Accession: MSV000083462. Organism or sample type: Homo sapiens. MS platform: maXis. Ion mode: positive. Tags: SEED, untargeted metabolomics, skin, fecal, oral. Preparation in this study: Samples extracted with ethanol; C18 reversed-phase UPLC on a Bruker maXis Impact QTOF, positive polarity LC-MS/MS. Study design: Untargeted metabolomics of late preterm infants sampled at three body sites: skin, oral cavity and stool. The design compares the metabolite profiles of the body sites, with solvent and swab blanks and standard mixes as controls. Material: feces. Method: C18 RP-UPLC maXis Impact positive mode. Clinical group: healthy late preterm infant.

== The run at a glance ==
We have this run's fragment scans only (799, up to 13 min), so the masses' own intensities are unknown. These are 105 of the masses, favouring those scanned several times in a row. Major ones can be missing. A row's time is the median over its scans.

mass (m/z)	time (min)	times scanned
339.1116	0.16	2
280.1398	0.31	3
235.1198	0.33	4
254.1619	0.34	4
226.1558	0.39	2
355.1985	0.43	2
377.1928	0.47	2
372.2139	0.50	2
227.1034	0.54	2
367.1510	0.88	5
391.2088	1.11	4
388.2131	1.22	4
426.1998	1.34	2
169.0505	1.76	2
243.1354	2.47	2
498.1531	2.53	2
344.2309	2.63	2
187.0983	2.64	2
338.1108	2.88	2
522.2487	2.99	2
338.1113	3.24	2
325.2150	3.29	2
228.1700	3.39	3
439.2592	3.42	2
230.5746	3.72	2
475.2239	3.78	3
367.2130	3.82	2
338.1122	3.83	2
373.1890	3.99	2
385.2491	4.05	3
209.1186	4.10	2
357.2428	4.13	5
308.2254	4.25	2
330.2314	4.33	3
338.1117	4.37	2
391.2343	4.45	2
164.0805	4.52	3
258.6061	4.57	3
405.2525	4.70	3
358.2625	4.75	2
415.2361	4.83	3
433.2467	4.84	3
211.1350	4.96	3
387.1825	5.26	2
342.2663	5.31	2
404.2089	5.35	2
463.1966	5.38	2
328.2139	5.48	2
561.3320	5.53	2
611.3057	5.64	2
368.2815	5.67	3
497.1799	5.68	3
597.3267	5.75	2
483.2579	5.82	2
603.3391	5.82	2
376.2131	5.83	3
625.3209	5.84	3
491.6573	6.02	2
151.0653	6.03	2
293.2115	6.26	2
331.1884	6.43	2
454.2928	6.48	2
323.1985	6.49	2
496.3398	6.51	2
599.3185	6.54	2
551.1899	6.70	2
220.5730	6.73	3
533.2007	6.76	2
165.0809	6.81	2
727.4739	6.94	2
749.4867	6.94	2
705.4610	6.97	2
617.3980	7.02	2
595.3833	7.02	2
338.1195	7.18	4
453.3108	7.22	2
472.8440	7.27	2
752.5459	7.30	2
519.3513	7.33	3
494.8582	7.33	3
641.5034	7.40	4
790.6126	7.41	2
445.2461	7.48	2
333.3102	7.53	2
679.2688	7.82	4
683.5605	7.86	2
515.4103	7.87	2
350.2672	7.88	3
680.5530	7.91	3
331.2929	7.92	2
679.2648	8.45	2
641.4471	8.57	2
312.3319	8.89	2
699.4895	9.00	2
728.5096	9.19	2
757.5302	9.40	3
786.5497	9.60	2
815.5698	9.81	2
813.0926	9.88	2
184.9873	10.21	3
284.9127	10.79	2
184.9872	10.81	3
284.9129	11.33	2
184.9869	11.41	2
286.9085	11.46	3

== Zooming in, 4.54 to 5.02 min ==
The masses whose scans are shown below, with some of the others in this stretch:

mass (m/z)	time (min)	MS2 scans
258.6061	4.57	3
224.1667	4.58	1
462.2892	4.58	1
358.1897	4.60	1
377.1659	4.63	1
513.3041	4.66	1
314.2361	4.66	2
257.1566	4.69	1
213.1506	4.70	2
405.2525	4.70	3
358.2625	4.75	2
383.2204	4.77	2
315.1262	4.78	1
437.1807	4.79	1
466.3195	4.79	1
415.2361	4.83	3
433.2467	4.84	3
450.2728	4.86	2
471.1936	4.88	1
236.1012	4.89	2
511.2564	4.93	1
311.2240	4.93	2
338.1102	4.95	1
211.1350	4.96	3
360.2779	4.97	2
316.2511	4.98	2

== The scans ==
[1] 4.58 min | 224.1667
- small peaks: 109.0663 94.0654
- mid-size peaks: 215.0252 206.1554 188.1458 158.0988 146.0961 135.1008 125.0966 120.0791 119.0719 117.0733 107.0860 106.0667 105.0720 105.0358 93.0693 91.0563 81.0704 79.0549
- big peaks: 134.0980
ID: Likely formula C13H21NO2 ([M+H]+, ion C13H22NO2+).
Peak assignments: 206.1554 C13H20NO+; 146.0961 C10H12N+; 134.0980 C9H12N+; 125.0966 C8H13O+; 109.0663 C7H9O+; 107.0860 C8H11+; 106.0667 C7H8N+; 94.0654 C6H8N+; 93.0693 C7H9+; 81.0704 C6H9+; 79.0549 C6H7+

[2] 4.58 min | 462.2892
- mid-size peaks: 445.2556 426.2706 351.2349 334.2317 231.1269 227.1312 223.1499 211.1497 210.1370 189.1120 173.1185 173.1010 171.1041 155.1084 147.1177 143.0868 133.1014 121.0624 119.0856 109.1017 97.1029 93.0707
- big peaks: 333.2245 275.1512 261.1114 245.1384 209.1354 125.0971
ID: Tentative composition C26H40NO6+. This scan alone may not settle the call.
Peak assignments: 445.2556 C26H37O6+; 351.2349 C24H31O2+; 333.2245 C24H29O+; 275.1512 C13H23O6+; 261.1114 C15H17O4+; 245.1384 C12H21O5+; 223.1499 C17H19+; 211.1497 C16H19+; 189.1120 C9H17O4+; 173.1185 C9H17O3+; 155.1084 C9H15O2+; 147.1177 C11H15+; 143.0868 C11H11+; 133.1014 C10H13+; 125.0971 C8H13O+; 119.0856 C9H11+; 109.1017 C8H13+; 97.1029 C7H13+; 93.0707 C7H9+

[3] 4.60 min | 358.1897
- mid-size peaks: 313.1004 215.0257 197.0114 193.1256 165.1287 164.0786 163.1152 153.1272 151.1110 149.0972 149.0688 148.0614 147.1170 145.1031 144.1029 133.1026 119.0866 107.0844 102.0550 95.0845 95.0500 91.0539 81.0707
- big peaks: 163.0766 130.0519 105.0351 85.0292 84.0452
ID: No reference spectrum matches. No confident formula. Fragments with one fitting formula: 119.0866 C9H11+, 102.0550 C4H8NO2+, 85.0292 C4H5O2+, 84.0452 C4H6NO+, 81.0707 C6H9+. Possible markers: 84.0452 (glutamate or glutamine fragment).

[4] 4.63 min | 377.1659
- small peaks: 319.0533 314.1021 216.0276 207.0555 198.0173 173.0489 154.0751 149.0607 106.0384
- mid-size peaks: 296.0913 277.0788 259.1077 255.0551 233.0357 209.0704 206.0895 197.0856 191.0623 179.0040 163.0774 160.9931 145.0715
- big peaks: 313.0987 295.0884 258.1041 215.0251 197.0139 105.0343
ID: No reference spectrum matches. Formula candidates: C18H25N4O3S+ 0.17.

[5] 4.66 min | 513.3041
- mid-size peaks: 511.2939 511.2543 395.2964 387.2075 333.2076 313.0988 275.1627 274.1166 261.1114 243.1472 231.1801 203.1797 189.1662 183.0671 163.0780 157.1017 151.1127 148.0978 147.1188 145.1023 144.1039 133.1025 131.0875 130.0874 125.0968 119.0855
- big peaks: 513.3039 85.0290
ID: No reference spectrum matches. No confident formula. Fragments with one fitting formula: 157.1017 C12H13+, 145.1023 C11H13+, 133.1025 C10H13+, 85.0290 C4H5O2+.

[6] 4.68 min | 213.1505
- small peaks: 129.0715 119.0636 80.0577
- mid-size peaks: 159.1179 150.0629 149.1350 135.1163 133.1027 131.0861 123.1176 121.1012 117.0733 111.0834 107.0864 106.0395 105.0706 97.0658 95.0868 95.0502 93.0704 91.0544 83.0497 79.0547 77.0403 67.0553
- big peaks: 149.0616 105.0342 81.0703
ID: Ion formula C12H21O3+; adduct and structure open.
Peak assignments: 159.1179 C12H15+; 135.1163 C10H15+; 133.1027 C10H13+; 131.0861 C10H11+; 129.0715 C10H9+; 123.1176 C9H15+; 121.1012 C9H13+; 107.0864 C8H11+; 105.0706 C8H9+; 105.0342 C7H5O+; 97.0658 C6H9O+; 95.0868 C7H11+; 95.0502 C6H7O+; 93.0704 C7H9+; 91.0544 C7H7+; 83.0497 C5H7O+; 81.0703 C6H9+; 79.0547 C6H7+; 77.0403 C6H5+; 67.0553 C5H7+

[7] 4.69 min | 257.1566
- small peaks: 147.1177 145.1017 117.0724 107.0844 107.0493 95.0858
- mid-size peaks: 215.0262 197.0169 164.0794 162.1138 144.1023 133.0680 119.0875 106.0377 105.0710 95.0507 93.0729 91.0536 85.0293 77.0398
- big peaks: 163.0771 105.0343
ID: Ion formula C17H21O2+; adduct and structure open.
Peak assignments: 163.0771 C10H11O2+; 105.0710 C8H9+; 105.0343 C7H5O+; 95.0507 C6H7O+; 91.0536 C7H7+; 85.0293 C4H5O2+; 77.0398 C6H5+

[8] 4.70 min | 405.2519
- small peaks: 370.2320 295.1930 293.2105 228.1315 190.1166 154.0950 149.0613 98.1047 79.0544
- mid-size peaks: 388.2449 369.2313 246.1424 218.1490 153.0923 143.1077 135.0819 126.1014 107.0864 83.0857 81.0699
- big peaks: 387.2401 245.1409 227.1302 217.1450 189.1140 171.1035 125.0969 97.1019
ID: Tentative composition C20H37O8+.
Peak assignments: 387.2401 C20H35O7+; 369.2313 C20H33O6+; 295.1930 C17H27O4+; 245.1409 C12H21O5+; 227.1302 C12H19O4+; 217.1450 C11H21O4+; 189.1140 C9H17O4+; 171.1035 C9H15O3+; 153.0923 C9H13O2+; 143.1077 C8H15O2+; 135.0819 C9H11O+; 125.0969 C8H13O+; 107.0864 C8H11+; 97.1019 C7H13+; 83.0857 C6H11+; 81.0699 C6H9+; 79.0544 C6H7+

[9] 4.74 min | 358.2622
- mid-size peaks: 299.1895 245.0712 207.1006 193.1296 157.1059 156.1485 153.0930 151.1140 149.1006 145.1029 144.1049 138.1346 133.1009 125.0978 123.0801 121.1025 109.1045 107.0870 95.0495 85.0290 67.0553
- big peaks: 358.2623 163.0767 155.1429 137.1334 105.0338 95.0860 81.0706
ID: Tentative composition C19H36NO5+. This scan alone may not settle the call.
Peak assignments: 358.2623 C19H36NO5+ precursor; 163.0767 C10H11O2+; 155.1429 C10H19O+; 145.1029 C11H13+; 137.1334 C10H17+; 133.1009 C10H13+; 125.0978 C8H13O+; 123.0801 C8H11O+; 121.1025 C9H13+; 107.0870 C8H11+; 105.0338 C7H5O+; 95.0860 C7H11+; 95.0495 C6H7O+; 85.0290 C4H5O2+; 81.0706 C6H9+; 67.0553 C5H7+

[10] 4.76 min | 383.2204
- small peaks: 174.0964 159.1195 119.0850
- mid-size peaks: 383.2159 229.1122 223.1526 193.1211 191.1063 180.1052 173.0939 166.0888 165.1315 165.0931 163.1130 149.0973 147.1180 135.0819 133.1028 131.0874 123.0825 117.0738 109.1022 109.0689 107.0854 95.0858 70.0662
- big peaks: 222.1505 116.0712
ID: Likely formula C19H30N2O6 ([M+H]+, ion C19H31N2O6+).
Peak assignments: 383.2159 C19H31N2O6+ precursor; 222.1505 C13H20NO2+; 193.1211 C12H17O2+; 191.1063 C12H15O2+; 173.0939 C7H13N2O3+; 163.1130 C11H15O+; 149.0973 C10H13O+; 147.1180 C11H15+; 135.0819 C9H11O+; 133.1028 C10H13+; 119.0850 C9H11+; 116.0712 C5H10NO2+; 109.1022 C8H13+; 107.0854 C8H11+; 95.0858 C7H11+; 70.0662 C4H8N+

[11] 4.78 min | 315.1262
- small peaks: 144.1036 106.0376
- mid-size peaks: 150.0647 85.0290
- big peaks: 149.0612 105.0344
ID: [M+H]+ of C18H18O5; probably Diethylene glycol dibenzoate, O=C(OCCOCCOC(=O)c1ccccc1)c1ccccc1 or a near isomer.
Peak assignments: 149.0612 C9H9O2+; 105.0344 C7H5O+; 85.0290 C4H5O2+
Chance of each structure for C18H18O5 [M+H]+: Diethylene glycol dibenzoate, O=C(OCCOCCOC(=O)c1ccccc1)c1ccccc1 (48%); something else (52%)

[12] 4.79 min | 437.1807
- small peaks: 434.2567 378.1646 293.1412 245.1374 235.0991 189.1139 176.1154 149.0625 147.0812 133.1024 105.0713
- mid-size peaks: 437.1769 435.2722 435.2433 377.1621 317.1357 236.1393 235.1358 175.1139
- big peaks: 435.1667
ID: Tentative composition C20H30NaO9+. This scan alone may not settle the call.

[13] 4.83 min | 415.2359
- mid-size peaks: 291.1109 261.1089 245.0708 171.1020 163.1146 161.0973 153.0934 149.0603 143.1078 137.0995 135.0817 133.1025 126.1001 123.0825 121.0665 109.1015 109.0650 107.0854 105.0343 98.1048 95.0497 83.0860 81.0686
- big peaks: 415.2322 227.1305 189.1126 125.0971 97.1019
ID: Tentative composition C21H35O8+.
Peak assignments: 415.2322 C21H35O8+ precursor; 291.1109 C12H19O8+; 227.1305 C12H19O4+; 189.1126 C9H17O4+; 171.1020 C9H15O3+; 161.0973 C11H13O+; 149.0603 C9H9O2+; 143.1078 C8H15O2+; 135.0817 C9H11O+; 133.1025 C10H13+; 125.0971 C8H13O+; 121.0665 C8H9O+; 109.1015 C8H13+; 109.0650 C7H9O+; 107.0854 C8H11+; 105.0343 C7H5O+; 97.1019 C7H13+; 95.0497 C6H7O+; 83.0860 C6H11+; 81.0686 C6H9+

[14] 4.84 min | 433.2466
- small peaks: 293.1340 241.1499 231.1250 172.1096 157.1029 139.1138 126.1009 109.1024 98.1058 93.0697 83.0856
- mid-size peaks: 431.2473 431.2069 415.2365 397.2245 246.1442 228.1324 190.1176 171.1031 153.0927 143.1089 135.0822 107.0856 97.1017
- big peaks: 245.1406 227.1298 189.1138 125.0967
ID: Tentative composition C21H37O9+.
Peak assignments: 415.2365 C21H35O8+; 397.2245 C21H33O7+; 245.1406 C12H21O5+; 227.1298 C12H19O4+; 189.1138 C9H17O4+; 171.1031 C9H15O3+; 153.0927 C9H13O2+; 135.0822 C9H11O+; 125.0967 C8H13O+; 107.0856 C8H11+; 97.1017 C7H13+; 83.0856 C6H11+

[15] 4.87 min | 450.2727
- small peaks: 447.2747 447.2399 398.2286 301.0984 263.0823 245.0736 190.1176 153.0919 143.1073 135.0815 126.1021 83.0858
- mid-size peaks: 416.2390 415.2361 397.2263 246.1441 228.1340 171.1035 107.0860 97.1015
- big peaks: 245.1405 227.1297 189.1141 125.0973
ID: Tentative composition C21H40NO9+.
Peak assignments: 415.2361 C21H35O8+; 397.2263 C21H33O7+; 245.1405 C12H21O5+; 227.1297 C12H19O4+; 189.1141 C9H17O4+; 171.1035 C9H15O3+; 153.0919 C9H13O2+; 125.0973 C8H13O+; 107.0860 C8H11+; 97.1015 C7H13+

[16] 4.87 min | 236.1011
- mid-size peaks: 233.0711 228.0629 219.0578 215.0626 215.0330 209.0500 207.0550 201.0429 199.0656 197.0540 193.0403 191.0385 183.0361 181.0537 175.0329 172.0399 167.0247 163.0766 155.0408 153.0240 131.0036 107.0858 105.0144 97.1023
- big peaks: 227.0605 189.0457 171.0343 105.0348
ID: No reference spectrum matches. No confident formula. Fragments with one fitting formula: 107.0858 C8H11+.

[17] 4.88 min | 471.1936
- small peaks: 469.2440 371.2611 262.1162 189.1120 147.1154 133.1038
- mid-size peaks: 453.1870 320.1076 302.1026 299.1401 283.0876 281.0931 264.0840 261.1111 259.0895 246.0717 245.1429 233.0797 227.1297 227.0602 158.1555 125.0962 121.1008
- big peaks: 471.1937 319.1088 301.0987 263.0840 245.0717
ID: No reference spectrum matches. Formula candidates: C28H27N2O5+ 0.09. Fragments with one fitting formula: 158.1555 C9H20NO+.

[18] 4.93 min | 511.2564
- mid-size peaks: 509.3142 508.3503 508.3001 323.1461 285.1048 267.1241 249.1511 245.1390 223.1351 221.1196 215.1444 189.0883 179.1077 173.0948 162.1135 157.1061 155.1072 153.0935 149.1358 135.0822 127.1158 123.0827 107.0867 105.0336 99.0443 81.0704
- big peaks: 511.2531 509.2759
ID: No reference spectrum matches. No confident formula. Fragments with one fitting formula: 107.0867 C8H11+, 81.0704 C6H9+.

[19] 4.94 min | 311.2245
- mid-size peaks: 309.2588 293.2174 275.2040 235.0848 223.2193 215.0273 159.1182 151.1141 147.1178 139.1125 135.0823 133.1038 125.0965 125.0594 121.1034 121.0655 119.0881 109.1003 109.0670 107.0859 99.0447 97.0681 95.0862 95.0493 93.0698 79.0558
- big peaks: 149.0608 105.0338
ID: Tentative composition C18H31O4+.
Peak assignments: 159.1182 C12H15+; 149.0608 C9H9O2+; 147.1178 C11H15+; 139.1125 C9H15O+; 135.0823 C9H11O+; 125.0965 C8H13O+; 125.0594 C7H9O2+; 121.0655 C8H9O+; 109.1003 C8H13+; 107.0859 C8H11+; 105.0338 C7H5O+; 99.0447 C5H7O2+; 95.0862 C7H11+; 95.0493 C6H7O+; 93.0698 C7H9+; 79.0558 C6H7+

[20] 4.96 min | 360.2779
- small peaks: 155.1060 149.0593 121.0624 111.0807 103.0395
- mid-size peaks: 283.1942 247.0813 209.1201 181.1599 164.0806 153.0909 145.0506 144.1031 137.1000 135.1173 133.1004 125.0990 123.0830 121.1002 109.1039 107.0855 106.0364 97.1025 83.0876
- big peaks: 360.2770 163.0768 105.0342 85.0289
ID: Likely formula C19H37NO5 ([M+H]+, ion C19H38NO5+).
Peak assignments: 360.2770 C19H38NO5+ precursor; 181.1599 C12H21O+; 163.0768 C10H11O2+; 155.1060 C9H15O2+; 153.0909 C9H13O2+; 149.0593 C9H9O2+; 145.0506 C6H9O4+; 144.1031 C7H14NO2+; 135.1173 C10H15+; 133.1004 C10H13+; 121.1002 C9H13+; 111.0807 C7H11O+; 107.0855 C8H11+; 105.0342 C7H5O+; 103.0395 C4H7O3+; 97.1025 C7H13+; 85.0289 C4H5O2+

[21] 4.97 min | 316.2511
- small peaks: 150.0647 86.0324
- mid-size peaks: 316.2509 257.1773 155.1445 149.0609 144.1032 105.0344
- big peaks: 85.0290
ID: Fragments are those of a acylcarnitine. Mass fits CAR 10:0, C17H33NO4, as [M+H]+. Branching and the place of the chain on the backbone are not determined.
Peak assignments: 316.2509 C17H34NO4+ precursor; 257.1773 C14H25O4+; 155.1445 C10H19O+; 149.0609 C9H9O2+; 144.1032 C7H14NO2+; 105.0344 C7H5O+; 85.0290 C4H5O2+

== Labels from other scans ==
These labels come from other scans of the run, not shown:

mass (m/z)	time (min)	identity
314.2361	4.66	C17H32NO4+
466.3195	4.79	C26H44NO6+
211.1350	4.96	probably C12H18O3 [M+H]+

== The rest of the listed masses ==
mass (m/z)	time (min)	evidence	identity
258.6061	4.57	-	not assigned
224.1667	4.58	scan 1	probably C13H21NO2 [M+H]+
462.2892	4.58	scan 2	tentatively C26H40NO6+
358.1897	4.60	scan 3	not assigned
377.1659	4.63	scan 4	not assigned
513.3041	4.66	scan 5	not assigned
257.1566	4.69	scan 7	C17H21O2+
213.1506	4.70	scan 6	C12H21O3+
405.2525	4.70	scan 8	tentatively C20H37O8+
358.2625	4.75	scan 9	tentatively C19H36NO5+
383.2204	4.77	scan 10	probably C19H30N2O6 [M+H]+
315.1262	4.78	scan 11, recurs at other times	likely Diethylene glycol dibenzoate or an isomer, C18H18O5 [M+H]+, usually a lab contaminant (perhaps background, or a peak's tail)
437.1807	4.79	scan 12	tentatively C20H30NaO9+
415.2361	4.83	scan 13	tentatively C21H35O8+
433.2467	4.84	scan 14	tentatively C21H37O9+
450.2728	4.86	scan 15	tentatively C21H40NO9+
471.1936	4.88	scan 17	not assigned
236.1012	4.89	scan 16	not assigned
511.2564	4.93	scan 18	not assigned
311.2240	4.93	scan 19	tentatively C18H31O4+
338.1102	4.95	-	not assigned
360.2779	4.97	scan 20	probably C19H37NO5 [M+H]+
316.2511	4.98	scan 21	CAR 10:0, C17H33NO4 [M+H]+